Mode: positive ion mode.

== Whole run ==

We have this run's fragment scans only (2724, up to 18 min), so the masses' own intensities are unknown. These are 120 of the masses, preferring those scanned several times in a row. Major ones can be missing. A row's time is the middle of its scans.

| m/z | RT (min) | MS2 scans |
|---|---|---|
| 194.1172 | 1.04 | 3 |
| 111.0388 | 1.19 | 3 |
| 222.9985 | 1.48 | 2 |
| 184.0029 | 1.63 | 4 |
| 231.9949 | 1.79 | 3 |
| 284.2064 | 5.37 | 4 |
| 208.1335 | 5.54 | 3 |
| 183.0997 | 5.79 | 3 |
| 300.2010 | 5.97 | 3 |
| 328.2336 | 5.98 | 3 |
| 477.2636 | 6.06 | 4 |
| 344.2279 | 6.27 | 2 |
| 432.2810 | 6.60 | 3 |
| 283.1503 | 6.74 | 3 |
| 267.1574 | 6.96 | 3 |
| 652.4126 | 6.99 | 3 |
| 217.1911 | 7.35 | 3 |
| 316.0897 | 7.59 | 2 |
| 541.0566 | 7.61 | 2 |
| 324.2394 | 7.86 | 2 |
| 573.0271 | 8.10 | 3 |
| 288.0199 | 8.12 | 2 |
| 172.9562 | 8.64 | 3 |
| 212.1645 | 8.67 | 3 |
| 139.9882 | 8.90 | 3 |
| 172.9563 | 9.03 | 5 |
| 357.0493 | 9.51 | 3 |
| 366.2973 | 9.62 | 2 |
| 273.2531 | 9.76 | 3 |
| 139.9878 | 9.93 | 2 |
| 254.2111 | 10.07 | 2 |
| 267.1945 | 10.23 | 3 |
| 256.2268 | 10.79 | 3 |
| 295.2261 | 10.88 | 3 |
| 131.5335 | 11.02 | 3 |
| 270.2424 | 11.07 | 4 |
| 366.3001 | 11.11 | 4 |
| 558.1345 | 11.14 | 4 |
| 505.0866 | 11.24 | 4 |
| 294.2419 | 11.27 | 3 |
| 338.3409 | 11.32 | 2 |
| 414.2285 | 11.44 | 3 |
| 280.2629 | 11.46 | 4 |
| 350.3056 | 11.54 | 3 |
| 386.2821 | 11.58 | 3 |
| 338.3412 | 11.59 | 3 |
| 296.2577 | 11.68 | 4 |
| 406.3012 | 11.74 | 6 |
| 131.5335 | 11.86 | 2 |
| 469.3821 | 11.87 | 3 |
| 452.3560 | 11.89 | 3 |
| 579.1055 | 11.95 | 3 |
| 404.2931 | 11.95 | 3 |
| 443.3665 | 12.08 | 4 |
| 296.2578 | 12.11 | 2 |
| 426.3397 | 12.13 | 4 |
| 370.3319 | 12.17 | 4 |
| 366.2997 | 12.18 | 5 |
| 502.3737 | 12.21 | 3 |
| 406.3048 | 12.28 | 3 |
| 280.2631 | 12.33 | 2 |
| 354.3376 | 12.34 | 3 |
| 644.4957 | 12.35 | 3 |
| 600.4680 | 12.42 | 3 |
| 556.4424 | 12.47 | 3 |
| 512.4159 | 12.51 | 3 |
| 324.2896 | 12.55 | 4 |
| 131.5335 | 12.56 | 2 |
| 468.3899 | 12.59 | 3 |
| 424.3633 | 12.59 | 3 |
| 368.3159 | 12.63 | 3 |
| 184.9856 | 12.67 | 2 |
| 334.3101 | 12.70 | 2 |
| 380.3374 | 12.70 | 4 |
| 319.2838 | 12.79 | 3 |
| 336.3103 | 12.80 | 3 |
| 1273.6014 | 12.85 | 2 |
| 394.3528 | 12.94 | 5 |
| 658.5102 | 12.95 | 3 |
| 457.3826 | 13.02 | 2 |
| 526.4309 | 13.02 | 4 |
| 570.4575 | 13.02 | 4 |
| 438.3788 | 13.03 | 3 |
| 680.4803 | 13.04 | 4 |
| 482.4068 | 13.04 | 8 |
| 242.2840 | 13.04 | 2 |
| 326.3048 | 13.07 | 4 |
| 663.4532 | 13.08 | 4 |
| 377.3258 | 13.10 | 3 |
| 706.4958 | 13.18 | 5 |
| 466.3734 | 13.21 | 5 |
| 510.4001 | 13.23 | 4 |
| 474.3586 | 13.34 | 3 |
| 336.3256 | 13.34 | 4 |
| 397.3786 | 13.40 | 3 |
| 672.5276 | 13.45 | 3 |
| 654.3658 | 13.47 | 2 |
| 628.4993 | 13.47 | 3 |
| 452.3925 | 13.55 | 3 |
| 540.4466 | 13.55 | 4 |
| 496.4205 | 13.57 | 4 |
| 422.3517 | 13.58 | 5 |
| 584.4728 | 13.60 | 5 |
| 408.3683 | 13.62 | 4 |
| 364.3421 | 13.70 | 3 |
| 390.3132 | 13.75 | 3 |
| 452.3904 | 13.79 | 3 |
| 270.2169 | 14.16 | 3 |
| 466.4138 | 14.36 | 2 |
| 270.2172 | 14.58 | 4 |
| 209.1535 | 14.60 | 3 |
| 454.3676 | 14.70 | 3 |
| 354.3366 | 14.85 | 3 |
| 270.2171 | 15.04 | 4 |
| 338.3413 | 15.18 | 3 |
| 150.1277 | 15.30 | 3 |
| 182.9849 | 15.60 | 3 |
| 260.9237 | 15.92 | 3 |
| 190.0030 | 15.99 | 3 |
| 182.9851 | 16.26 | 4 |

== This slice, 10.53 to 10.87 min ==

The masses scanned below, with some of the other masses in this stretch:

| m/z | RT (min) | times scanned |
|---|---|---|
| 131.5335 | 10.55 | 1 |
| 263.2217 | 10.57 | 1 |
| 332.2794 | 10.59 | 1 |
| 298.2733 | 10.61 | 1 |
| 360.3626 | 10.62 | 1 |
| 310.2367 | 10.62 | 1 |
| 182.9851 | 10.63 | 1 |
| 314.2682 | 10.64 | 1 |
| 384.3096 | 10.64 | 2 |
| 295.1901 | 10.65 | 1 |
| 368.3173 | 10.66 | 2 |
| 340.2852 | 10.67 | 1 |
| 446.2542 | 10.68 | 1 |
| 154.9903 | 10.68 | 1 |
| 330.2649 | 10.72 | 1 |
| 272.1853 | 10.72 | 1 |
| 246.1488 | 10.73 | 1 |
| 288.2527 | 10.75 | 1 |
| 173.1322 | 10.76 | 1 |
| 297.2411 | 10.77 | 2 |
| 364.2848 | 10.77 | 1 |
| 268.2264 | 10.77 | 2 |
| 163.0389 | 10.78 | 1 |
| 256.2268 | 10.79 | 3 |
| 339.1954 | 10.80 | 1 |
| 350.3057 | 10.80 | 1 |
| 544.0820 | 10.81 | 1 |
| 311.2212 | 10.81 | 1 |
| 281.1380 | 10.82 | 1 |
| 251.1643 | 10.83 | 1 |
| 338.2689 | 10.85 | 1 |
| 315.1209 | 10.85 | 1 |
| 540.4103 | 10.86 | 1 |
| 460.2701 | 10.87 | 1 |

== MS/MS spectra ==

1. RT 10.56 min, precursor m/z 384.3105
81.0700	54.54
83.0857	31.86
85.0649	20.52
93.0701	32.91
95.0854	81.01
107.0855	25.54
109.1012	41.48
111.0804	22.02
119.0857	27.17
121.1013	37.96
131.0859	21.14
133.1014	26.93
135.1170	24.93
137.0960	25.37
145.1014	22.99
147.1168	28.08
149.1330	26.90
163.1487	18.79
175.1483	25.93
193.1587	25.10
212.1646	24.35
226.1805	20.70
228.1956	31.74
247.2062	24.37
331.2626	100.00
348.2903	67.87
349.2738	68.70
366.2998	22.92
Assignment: Composition C22H42NO4+; not identified further. Estimated probability 0.99.
Assigned peaks: 366.2998 = C22H40NO3+ (H2O lost); 349.2738 = C22H37O3+ (H2O + NH3 lost); 348.2903 = C22H38NO2+ (2 H2O lost); 331.2626 = C22H35O2+ (2 H2O + NH3 lost); 228.1956 = C13H26NO2+; 226.1805 = C13H24NO2+; 212.1646 = C12H22NO2+; 193.1587 = C13H21O+; 175.1483 = C13H19+; 163.1487 = C12H19+; 149.1330 = C11H17+; 147.1168 = C11H15+; 145.1014 = C11H13+; 137.0960 = C9H13O+; 135.1170 = C10H15+; 133.1014 = C10H13+; 131.0859 = C10H11+; 121.1013 = C9H13+; 119.0857 = C9H11+; 111.0804 = C7H11O+; 109.1012 = C8H13+; 107.0855 = C8H11+; 95.0854 = C7H11+; 93.0701 = C7H9+; 85.0649 = C5H9O+; 83.0857 = C6H11+; 81.0700 = C6H9+

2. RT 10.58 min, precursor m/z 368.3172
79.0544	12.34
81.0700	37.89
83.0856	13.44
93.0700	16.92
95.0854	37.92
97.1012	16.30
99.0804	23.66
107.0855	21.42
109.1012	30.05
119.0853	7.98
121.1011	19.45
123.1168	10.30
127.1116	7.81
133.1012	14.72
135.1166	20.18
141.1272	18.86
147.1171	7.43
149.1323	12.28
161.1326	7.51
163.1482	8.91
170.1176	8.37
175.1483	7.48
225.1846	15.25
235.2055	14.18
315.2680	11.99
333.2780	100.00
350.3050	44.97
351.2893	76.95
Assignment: Composition C22H42NO3+; not identified further. Estimated probability 1.00.
Assigned peaks: 351.2893 = C22H39O3+ (NH3 lost); 350.3050 = C22H40NO2+ (H2O lost); 333.2780 = C22H37O2+ (H2O + NH3 lost); 315.2680 = C22H35O+ (2 H2O + NH3 lost); 235.2055 = C16H27O+; 225.1846 = C14H25O2+; 175.1483 = C13H19+; 170.1176 = C9H16NO2+; 163.1482 = C12H19+; 161.1326 = C12H17+; 149.1323 = C11H17+; 147.1171 = C11H15+; 141.1272 = C9H17O+; 135.1166 = C10H15+; 133.1012 = C10H13+; 127.1116 = C8H15O+; 123.1168 = C9H15+; 121.1011 = C9H13+; 119.0853 = C9H11+; 109.1012 = C8H13+; 107.0855 = C8H11+; 99.0804 = C6H11O+; 97.1012 = C7H13+; 95.0854 = C7H11+; 93.0700 = C7H9+; 83.0856 = C6H11+; 81.0700 = C6H9+; 79.0544 = C6H7+

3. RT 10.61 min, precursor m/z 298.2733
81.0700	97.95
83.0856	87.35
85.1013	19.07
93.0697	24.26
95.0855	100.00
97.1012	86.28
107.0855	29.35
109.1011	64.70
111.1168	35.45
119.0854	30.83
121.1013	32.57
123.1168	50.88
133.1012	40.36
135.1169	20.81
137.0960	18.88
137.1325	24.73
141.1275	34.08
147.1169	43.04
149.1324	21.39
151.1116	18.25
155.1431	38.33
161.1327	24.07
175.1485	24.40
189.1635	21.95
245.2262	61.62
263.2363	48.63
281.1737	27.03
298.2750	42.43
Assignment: Composition C18H36NO2+; not identified further. Estimated probability 1.00.
Assigned peaks: 298.2750 = C18H36NO2+ precursor; 263.2363 = C18H31O+ (H2O + NH3 lost); 245.2262 = C18H29+ (2 H2O + NH3 lost); 161.1327 = C12H17+; 155.1431 = C10H19O+; 151.1116 = C10H15O+; 149.1324 = C11H17+; 147.1169 = C11H15+; 141.1275 = C9H17O+; 137.1325 = C10H17+; 137.0960 = C9H13O+; 135.1169 = C10H15+; 133.1012 = C10H13+; 123.1168 = C9H15+; 121.1013 = C9H13+; 119.0854 = C9H11+; 111.1168 = C8H15+; 109.1011 = C8H13+; 107.0855 = C8H11+; 97.1012 = C7H13+; 95.0855 = C7H11+; 93.0697 = C7H9+; 85.1013 = C6H13+; 83.0856 = C6H11+; 81.0700 = C6H9+

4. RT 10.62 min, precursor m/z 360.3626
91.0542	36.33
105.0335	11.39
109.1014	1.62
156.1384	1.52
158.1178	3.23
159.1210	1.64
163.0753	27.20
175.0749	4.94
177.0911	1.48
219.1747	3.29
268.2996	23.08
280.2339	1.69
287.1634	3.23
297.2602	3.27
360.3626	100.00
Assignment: Cetalkonium, CCCCCCCCCCCCCCCC[N+](C)(C)Cc1ccccc1 or a close isomer (C25H46N, [M]+). Estimated probability 0.91.
Assigned peaks: 360.3626 = C25H46N+ precursor; 268.2996 = C18H38N+ (C7H8 lost); 109.1014 = C8H13+; 91.0542 = C7H7+

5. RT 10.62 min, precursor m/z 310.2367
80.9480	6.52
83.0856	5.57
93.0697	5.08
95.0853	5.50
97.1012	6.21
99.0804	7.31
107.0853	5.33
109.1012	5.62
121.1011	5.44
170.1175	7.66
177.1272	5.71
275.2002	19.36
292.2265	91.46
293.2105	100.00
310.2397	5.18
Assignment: Best ion formula, uncertain: C18H32NO3+. A better scan would help confirm this. Estimated probability 0.80.
Assigned peaks: 310.2397 = C18H32NO3+ precursor; 293.2105 = C18H29O3+ (NH3 lost); 292.2265 = C18H30NO2+ (H2O lost); 275.2002 = C18H27O2+ (H2O + NH3 lost); 177.1272 = C12H17O+; 170.1175 = C9H16NO2+; 121.1011 = C9H13+; 109.1012 = C8H13+; 107.0853 = C8H11+; 99.0804 = C6H11O+; 97.1012 = C7H13+; 95.0853 = C7H11+; 93.0697 = C7H9+; 83.0856 = C6H11+

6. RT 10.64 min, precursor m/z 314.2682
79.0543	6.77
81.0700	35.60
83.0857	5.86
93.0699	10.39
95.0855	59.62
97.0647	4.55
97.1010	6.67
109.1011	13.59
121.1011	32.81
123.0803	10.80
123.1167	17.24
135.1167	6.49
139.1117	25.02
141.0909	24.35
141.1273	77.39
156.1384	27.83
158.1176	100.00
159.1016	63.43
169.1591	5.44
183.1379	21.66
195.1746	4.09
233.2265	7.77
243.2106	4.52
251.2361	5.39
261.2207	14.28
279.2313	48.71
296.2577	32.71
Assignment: Composition C18H36NO3+; not identified further. Estimated probability 1.00.
Assigned peaks: 296.2577 = C18H34NO2+ (H2O lost); 279.2313 = C18H31O2+ (H2O + NH3 lost); 261.2207 = C18H29O+ (2 H2O + NH3 lost); 251.2361 = C17H31O+ (CH5NO2 lost); 243.2106 = C18H27+; 233.2265 = C17H29+; 195.1746 = C13H23O+; 183.1379 = C11H19O2+; 169.1591 = C11H21O+; 159.1016 = C8H15O3+; 158.1176 = C8H16NO2+; 156.1384 = C9H18NO+; 141.1273 = C9H17O+; 141.0909 = C8H13O2+; 139.1117 = C9H15O+; 135.1167 = C10H15+; 123.1167 = C9H15+; 123.0803 = C8H11O+; 121.1011 = C9H13+; 109.1011 = C8H13+; 97.1010 = C7H13+; 97.0647 = C6H9O+; 95.0855 = C7H11+; 93.0699 = C7H9+; 83.0857 = C6H11+; 81.0700 = C6H9+; 79.0543 = C6H7+

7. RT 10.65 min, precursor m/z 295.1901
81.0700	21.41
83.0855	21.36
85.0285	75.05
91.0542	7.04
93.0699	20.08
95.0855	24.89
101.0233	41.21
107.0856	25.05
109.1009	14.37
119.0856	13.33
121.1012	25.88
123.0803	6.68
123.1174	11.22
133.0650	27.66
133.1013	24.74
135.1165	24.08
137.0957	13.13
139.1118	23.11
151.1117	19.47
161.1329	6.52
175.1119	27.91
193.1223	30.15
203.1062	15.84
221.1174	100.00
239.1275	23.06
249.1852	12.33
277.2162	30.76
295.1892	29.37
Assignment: Composition C17H27O4+; not identified further. Estimated probability 0.99.
Assigned peaks: 295.1892 = C17H27O4+ precursor; 249.1852 = C16H25O2+ (CH2O2 lost); 239.1275 = C13H19O4+ (C4H8 lost); 221.1174 = C13H17O3+ (C4H10O lost); 193.1223 = C12H17O2+; 175.1119 = C12H15O+; 161.1329 = C12H17+; 151.1117 = C10H15O+; 139.1118 = C9H15O+; 137.0957 = C9H13O+; 135.1165 = C10H15+; 133.1013 = C10H13+; 133.0650 = C9H9O+; 123.1174 = C9H15+; 123.0803 = C8H11O+; 121.1012 = C9H13+; 119.0856 = C9H11+; 109.1009 = C8H13+; 107.0856 = C8H11+; 101.0233 = C4H5O3+; 95.0855 = C7H11+; 93.0699 = C7H9+; 91.0542 = C7H7+; 85.0285 = C4H5O2+; 83.0855 = C6H11+; 81.0700 = C6H9+

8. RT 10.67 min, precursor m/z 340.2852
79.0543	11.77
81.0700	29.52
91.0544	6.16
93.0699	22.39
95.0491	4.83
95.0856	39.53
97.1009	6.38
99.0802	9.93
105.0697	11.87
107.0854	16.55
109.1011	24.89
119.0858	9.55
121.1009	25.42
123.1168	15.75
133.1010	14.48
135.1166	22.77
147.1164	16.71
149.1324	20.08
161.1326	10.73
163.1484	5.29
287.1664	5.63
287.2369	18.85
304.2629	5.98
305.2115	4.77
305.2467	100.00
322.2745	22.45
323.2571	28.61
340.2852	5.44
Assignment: Composition C20H38NO3+; not identified further. Estimated probability 1.00.
Assigned peaks: 340.2852 = C20H38NO3+ precursor; 323.2571 = C20H35O3+ (NH3 lost); 322.2745 = C20H36NO2+ (H2O lost); 305.2467 = C20H33O2+ (H2O + NH3 lost); 304.2629 = C20H34NO+ (2 H2O lost); 287.2369 = C20H31O+ (2 H2O + NH3 lost); 163.1484 = C12H19+; 161.1326 = C12H17+; 149.1324 = C11H17+; 147.1164 = C11H15+; 135.1166 = C10H15+; 133.1010 = C10H13+; 123.1168 = C9H15+; 121.1009 = C9H13+; 119.0858 = C9H11+; 109.1011 = C8H13+; 107.0854 = C8H11+; 105.0697 = C8H9+; 99.0802 = C6H11O+; 97.1009 = C7H13+; 95.0856 = C7H11+; 95.0491 = C6H7O+; 93.0699 = C7H9+; 91.0544 = C7H7+; 81.0700 = C6H9+; 79.0543 = C6H7+

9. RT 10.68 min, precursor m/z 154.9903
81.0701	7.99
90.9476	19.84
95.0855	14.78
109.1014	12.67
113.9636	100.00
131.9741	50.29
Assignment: Reads as iron adduct ion (FeC4H7N2O+). Estimated probability 0.92.

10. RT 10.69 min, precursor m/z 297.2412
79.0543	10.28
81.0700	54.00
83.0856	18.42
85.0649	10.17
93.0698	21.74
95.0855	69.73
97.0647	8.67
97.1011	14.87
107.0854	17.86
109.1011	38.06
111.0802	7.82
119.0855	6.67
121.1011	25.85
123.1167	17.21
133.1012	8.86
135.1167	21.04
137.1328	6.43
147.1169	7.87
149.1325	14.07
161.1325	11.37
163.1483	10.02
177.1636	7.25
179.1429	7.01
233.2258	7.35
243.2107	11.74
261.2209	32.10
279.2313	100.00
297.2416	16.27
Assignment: Composition C18H33O3+; not identified further. Estimated probability 1.00.
Assigned peaks: 297.2416 = C18H33O3+ precursor; 279.2313 = C18H31O2+ (H2O lost); 261.2209 = C18H29O+ (2 H2O lost); 243.2107 = C18H27+ (3 H2O lost); 233.2258 = C17H29+ (CH2O2 + H2O lost); 179.1429 = C12H19O+; 177.1636 = C13H21+; 163.1483 = C12H19+; 161.1325 = C12H17+; 149.1325 = C11H17+; 147.1169 = C11H15+; 137.1328 = C10H17+; 135.1167 = C10H15+; 133.1012 = C10H13+; 123.1167 = C9H15+; 121.1011 = C9H13+; 119.0855 = C9H11+; 111.0802 = C7H11O+; 109.1011 = C8H13+; 107.0854 = C8H11+; 97.1011 = C7H13+; 97.0647 = C6H9O+; 95.0855 = C7H11+; 93.0698 = C7H9+; 85.0649 = C5H9O+; 83.0856 = C6H11+; 81.0700 = C6H9+; 79.0543 = C6H7+

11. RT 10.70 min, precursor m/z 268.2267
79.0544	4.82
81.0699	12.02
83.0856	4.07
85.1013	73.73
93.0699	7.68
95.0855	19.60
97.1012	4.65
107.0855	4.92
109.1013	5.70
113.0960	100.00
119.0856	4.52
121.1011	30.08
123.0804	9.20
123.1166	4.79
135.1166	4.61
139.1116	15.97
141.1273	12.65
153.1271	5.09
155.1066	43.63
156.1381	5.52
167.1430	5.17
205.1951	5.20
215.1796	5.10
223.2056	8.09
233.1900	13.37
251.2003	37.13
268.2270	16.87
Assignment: Composition C16H30NO2+; not identified further. Estimated probability 0.98.
Assigned peaks: 268.2270 = C16H30NO2+ precursor; 251.2003 = C16H27O2+ (NH3 lost); 233.1900 = C16H25O+ (H2O + NH3 lost); 223.2056 = C15H27O+ (CH3NO lost); 215.1796 = C16H23+ (2 H2O + NH3 lost); 205.1951 = C15H25+ (CH5NO2 lost); 167.1430 = C11H19O+; 156.1381 = C9H18NO+; 155.1066 = C9H15O2+; 153.1271 = C10H17O+; 141.1273 = C9H17O+; 139.1116 = C9H15O+; 135.1166 = C10H15+; 123.1166 = C9H15+; 123.0804 = C8H11O+; 121.1011 = C9H13+; 119.0856 = C9H11+; 113.0960 = C7H13O+; 109.1013 = C8H13+; 107.0855 = C8H11+; 97.1012 = C7H13+; 95.0855 = C7H11+; 93.0699 = C7H9+; 85.1013 = C6H13+; 83.0856 = C6H11+; 81.0699 = C6H9+; 79.0544 = C6H7+

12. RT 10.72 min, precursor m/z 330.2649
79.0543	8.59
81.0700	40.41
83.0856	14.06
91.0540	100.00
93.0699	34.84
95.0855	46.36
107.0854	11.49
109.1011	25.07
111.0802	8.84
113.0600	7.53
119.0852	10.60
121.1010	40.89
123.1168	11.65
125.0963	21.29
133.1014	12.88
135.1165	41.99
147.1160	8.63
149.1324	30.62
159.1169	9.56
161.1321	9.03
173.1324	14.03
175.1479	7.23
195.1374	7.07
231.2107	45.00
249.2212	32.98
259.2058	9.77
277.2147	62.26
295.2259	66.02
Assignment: C18H36NO4+; most likely C18H32O4 as [M+NH4]+. No structure assigned. Estimated probability 0.95.
Assigned peaks: 295.2259 = C18H31O3+ (H2O + NH3 lost); 277.2147 = C18H29O2+ (2 H2O + NH3 lost); 259.2058 = C18H27O+; 249.2212 = C17H29O+; 231.2107 = C17H27+; 175.1479 = C13H19+; 173.1324 = C13H17+; 161.1321 = C12H17+; 159.1169 = C12H15+; 149.1324 = C11H17+; 147.1160 = C11H15+; 135.1165 = C10H15+; 133.1014 = C10H13+; 125.0963 = C8H13O+; 123.1168 = C9H15+; 121.1010 = C9H13+; 119.0852 = C9H11+; 113.0600 = C6H9O2+; 111.0802 = C7H11O+; 109.1011 = C8H13+; 107.0854 = C8H11+; 95.0855 = C7H11+; 93.0699 = C7H9+; 91.0540 = C7H7+; 83.0856 = C6H11+; 81.0700 = C6H9+; 79.0543 = C6H7+

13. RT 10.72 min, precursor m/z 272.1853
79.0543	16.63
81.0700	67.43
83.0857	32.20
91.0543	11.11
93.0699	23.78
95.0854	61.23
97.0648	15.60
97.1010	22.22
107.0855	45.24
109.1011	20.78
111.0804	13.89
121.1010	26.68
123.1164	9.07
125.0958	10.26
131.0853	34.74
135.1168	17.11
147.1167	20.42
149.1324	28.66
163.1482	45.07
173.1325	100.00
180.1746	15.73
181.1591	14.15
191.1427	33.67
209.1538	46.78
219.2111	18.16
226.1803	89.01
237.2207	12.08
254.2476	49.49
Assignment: Composition C14H26NO4+; not identified further. Estimated probability 1.00.
Assigned peaks: 226.1803 = C13H24NO2+ (CH2O2 lost); 209.1538 = C13H21O2+ (CH5NO2 lost); 191.1427 = C13H19O+; 181.1591 = C12H21O+ (C2H5NO3 lost); 180.1746 = C12H22N+ (C2H4O4 lost); 173.1325 = C13H17+; 163.1482 = C12H19+; 149.1324 = C11H17+; 147.1167 = C11H15+; 135.1168 = C10H15+; 131.0853 = C10H11+; 125.0958 = C8H13O+; 123.1164 = C9H15+; 121.1010 = C9H13+; 111.0804 = C7H11O+; 109.1011 = C8H13+; 107.0855 = C8H11+; 97.1010 = C7H13+; 97.0648 = C6H9O+; 95.0854 = C7H11+; 93.0699 = C7H9+; 91.0543 = C7H7+; 83.0857 = C6H11+; 81.0700 = C6H9+; 79.0543 = C6H7+

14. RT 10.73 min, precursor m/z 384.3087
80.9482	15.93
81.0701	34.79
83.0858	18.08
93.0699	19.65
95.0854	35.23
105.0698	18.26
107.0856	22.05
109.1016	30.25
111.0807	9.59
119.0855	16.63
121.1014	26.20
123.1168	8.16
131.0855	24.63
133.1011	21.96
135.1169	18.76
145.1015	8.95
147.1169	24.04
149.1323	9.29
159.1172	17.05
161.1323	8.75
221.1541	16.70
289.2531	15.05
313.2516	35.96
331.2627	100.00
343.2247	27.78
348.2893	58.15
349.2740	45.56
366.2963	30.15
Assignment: Composition C22H42NO4+; not identified further. Estimated probability 0.99.
Assigned peaks: 349.2740 = C22H37O3+ (H2O + NH3 lost); 348.2893 = C22H38NO2+ (2 H2O lost); 331.2627 = C22H35O2+ (2 H2O + NH3 lost); 313.2516 = C22H33O+; 289.2531 = C20H33O+; 161.1323 = C12H17+; 159.1172 = C12H15+; 149.1323 = C11H17+; 147.1169 = C11H15+; 145.1015 = C11H13+; 135.1169 = C10H15+; 133.1011 = C10H13+; 131.0855 = C10H11+; 123.1168 = C9H15+; 121.1014 = C9H13+; 119.0855 = C9H11+; 111.0807 = C7H11O+; 109.1016 = C8H13+; 107.0856 = C8H11+; 105.0698 = C8H9+; 95.0854 = C7H11+; 93.0699 = C7H9+; 83.0858 = C6H11+; 81.0701 = C6H9+

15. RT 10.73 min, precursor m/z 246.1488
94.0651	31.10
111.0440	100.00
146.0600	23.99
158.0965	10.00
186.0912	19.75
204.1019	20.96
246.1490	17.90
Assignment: C15H20NO2+; most likely C15H19NO2 as [M+H]+. No structure assigned. Estimated probability 0.82.
Assigned peaks: 246.1490 = C15H20NO2+ precursor; 204.1019 = C12H14NO2+ (C3H6 lost); 186.0912 = C12H12NO+ (C3H8O lost); 158.0965 = C11H12N+ (C4H8O2 lost); 146.0600 = C9H8NO+; 111.0440 = C6H7O2+; 94.0651 = C6H8N+

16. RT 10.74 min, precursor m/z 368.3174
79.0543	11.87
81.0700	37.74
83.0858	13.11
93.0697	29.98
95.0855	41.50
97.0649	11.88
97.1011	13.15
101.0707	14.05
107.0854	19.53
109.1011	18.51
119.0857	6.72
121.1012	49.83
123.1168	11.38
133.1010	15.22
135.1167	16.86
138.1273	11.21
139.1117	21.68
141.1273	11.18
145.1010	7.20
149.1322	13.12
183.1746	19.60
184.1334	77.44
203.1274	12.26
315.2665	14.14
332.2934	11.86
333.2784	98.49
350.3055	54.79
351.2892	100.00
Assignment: Composition C22H42NO3+; not identified further. Estimated probability 1.00.
Assigned peaks: 351.2892 = C22H39O3+ (NH3 lost); 350.3055 = C22H40NO2+ (H2O lost); 333.2784 = C22H37O2+ (H2O + NH3 lost); 332.2934 = C22H38NO+ (2 H2O lost); 315.2665 = C22H35O+ (2 H2O + NH3 lost); 184.1334 = C10H18NO2+; 183.1746 = C12H23O+; 149.1322 = C11H17+; 145.1010 = C11H13+; 141.1273 = C9H17O+; 139.1117 = C9H15O+; 135.1167 = C10H15+; 133.1010 = C10H13+; 123.1168 = C9H15+; 121.1012 = C9H13+; 119.0857 = C9H11+; 109.1011 = C8H13+; 107.0854 = C8H11+; 97.1011 = C7H13+; 97.0649 = C6H9O+; 95.0855 = C7H11+; 93.0697 = C7H9+; 83.0858 = C6H11+; 81.0700 = C6H9+; 79.0543 = C6H7+

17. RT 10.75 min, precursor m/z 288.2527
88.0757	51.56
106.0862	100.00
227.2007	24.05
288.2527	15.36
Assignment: Lauryl diethanolamide, CCCCCCCCCCCC(=O)N(CCO)CCO or a close isomer (C16H33NO3, [M+H]+). Estimated probability 0.99.
Assigned peaks: 288.2527 = C16H34NO3+ precursor; 227.2007 = C14H27O2+ (C2H7NO lost); 106.0862 = C4H12NO2+; 88.0757 = C4H10NO+
Possible structures for C16H33NO3 [M+H]+ (probability): Lauryl diethanolamide, CCCCCCCCCCCC(=O)N(CCO)CCO: 0.16; none of these: 0.84

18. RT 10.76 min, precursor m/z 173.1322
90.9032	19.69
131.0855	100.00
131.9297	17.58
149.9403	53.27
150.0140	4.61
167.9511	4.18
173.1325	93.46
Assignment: Composition C13H17+; not identified further. Estimated probability 0.99.
Assigned peaks: 173.1325 = C13H17+ precursor; 131.0855 = C10H11+ (C3H6 lost)

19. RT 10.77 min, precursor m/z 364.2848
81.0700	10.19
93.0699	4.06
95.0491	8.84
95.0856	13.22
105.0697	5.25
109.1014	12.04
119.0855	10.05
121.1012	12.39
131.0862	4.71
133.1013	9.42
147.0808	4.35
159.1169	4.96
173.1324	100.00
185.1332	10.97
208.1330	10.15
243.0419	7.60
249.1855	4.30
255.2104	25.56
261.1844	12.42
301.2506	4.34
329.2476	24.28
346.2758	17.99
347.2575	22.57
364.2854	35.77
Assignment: Composition C22H38NO3+; not identified further. Estimated probability 1.00.
Assigned peaks: 364.2854 = C22H38NO3+ precursor; 347.2575 = C22H35O3+ (NH3 lost); 346.2758 = C22H36NO2+ (H2O lost); 329.2476 = C22H33O2+ (H2O + NH3 lost); 261.1844 = C17H25O2+; 255.2104 = C19H27+; 249.1855 = C16H25O2+; 208.1330 = C12H18NO2+; 185.1332 = C14H17+; 173.1324 = C13H17+; 159.1169 = C12H15+; 147.0808 = C10H11O+; 133.1013 = C10H13+; 131.0862 = C10H11+; 121.1012 = C9H13+; 119.0855 = C9H11+; 109.1014 = C8H13+; 105.0697 = C8H9+; 95.0856 = C7H11+; 95.0491 = C6H7O+; 93.0699 = C7H9+; 81.0700 = C6H9+

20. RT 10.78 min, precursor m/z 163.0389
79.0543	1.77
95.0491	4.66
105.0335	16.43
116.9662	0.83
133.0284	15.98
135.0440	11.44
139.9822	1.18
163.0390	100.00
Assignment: Composition C9H7O3+; not identified further. Estimated probability 0.99.
Assigned peaks: 163.0390 = C9H7O3+ precursor; 135.0440 = C8H7O2+ (CO lost); 133.0284 = C8H5O2+ (CH2O lost); 105.0335 = C7H5O+ (C2H2O2 lost); 79.0543 = C6H7+ (C3O3 lost)

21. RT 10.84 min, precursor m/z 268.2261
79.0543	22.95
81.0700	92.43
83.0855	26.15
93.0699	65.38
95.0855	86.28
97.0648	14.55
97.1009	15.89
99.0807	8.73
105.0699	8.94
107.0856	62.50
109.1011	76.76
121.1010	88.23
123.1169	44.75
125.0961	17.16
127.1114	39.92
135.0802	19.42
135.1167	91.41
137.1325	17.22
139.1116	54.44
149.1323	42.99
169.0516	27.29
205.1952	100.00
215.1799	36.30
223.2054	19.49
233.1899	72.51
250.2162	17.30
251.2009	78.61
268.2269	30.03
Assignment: Composition C16H30NO2+; not identified further. Estimated probability 1.00.
Assigned peaks: 268.2269 = C16H30NO2+ precursor; 251.2009 = C16H27O2+ (NH3 lost); 250.2162 = C16H28NO+ (H2O lost); 233.1899 = C16H25O+ (H2O + NH3 lost); 223.2054 = C15H27O+ (CH3NO lost); 215.1799 = C16H23+ (2 H2O + NH3 lost); 205.1952 = C15H25+ (CH5NO2 lost); 149.1323 = C11H17+; 139.1116 = C9H15O+; 137.1325 = C10H17+; 135.1167 = C10H15+; 135.0802 = C9H11O+; 127.1114 = C8H15O+; 125.0961 = C8H13O+; 123.1169 = C9H15+; 121.1010 = C9H13+; 109.1011 = C8H13+; 107.0856 = C8H11+; 105.0699 = C8H9+; 99.0807 = C6H11O+; 97.1009 = C7H13+; 97.0648 = C6H9O+; 95.0855 = C7H11+; 93.0699 = C7H9+; 83.0855 = C6H11+; 81.0700 = C6H9+; 79.0543 = C6H7+

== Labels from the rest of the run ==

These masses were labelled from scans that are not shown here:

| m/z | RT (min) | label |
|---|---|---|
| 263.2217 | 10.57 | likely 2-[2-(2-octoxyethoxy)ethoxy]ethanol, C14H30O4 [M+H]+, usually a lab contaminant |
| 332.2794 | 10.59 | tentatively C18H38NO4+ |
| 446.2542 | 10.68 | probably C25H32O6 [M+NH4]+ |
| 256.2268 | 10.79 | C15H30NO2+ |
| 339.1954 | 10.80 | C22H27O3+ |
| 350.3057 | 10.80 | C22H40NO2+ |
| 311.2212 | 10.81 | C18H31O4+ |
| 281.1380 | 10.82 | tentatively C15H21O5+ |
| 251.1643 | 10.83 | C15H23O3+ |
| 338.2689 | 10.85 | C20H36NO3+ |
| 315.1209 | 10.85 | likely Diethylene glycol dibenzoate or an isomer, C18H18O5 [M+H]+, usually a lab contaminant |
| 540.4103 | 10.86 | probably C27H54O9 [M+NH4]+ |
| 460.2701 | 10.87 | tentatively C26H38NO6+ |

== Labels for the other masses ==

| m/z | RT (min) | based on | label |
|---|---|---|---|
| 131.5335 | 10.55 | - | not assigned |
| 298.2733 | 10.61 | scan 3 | C18H36NO2+ |
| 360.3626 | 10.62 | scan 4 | Cetalkonium or an isomer, C25H46N [M]+, usually a lab contaminant |
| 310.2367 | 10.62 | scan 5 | tentatively C18H32NO3+ |
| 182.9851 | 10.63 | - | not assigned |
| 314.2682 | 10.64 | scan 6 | C18H36NO3+ |
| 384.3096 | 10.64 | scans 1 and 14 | C22H42NO4+ |
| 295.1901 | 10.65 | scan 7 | C17H27O4+ |
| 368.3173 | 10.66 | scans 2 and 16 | C22H42NO3+ |
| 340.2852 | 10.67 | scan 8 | C20H38NO3+ |
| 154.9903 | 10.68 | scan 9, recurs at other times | probably an iron adduct ion (perhaps background, or a peak's tail) |
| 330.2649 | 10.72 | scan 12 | probably C18H32O4 [M+NH4]+ |
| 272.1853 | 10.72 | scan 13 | C14H26NO4+ |
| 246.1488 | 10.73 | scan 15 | probably C15H19NO2 [M+H]+ |
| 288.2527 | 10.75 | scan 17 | Lauryl diethanolamide or an isomer, C16H33NO3 [M+H]+, usually a lab contaminant |
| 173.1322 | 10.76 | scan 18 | C13H17+ |
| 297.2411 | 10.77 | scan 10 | C18H33O3+ |
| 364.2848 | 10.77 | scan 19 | C22H38NO3+ |
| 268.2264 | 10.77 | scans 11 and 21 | C16H30NO2+ |
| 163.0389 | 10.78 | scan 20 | C9H7O3+ |
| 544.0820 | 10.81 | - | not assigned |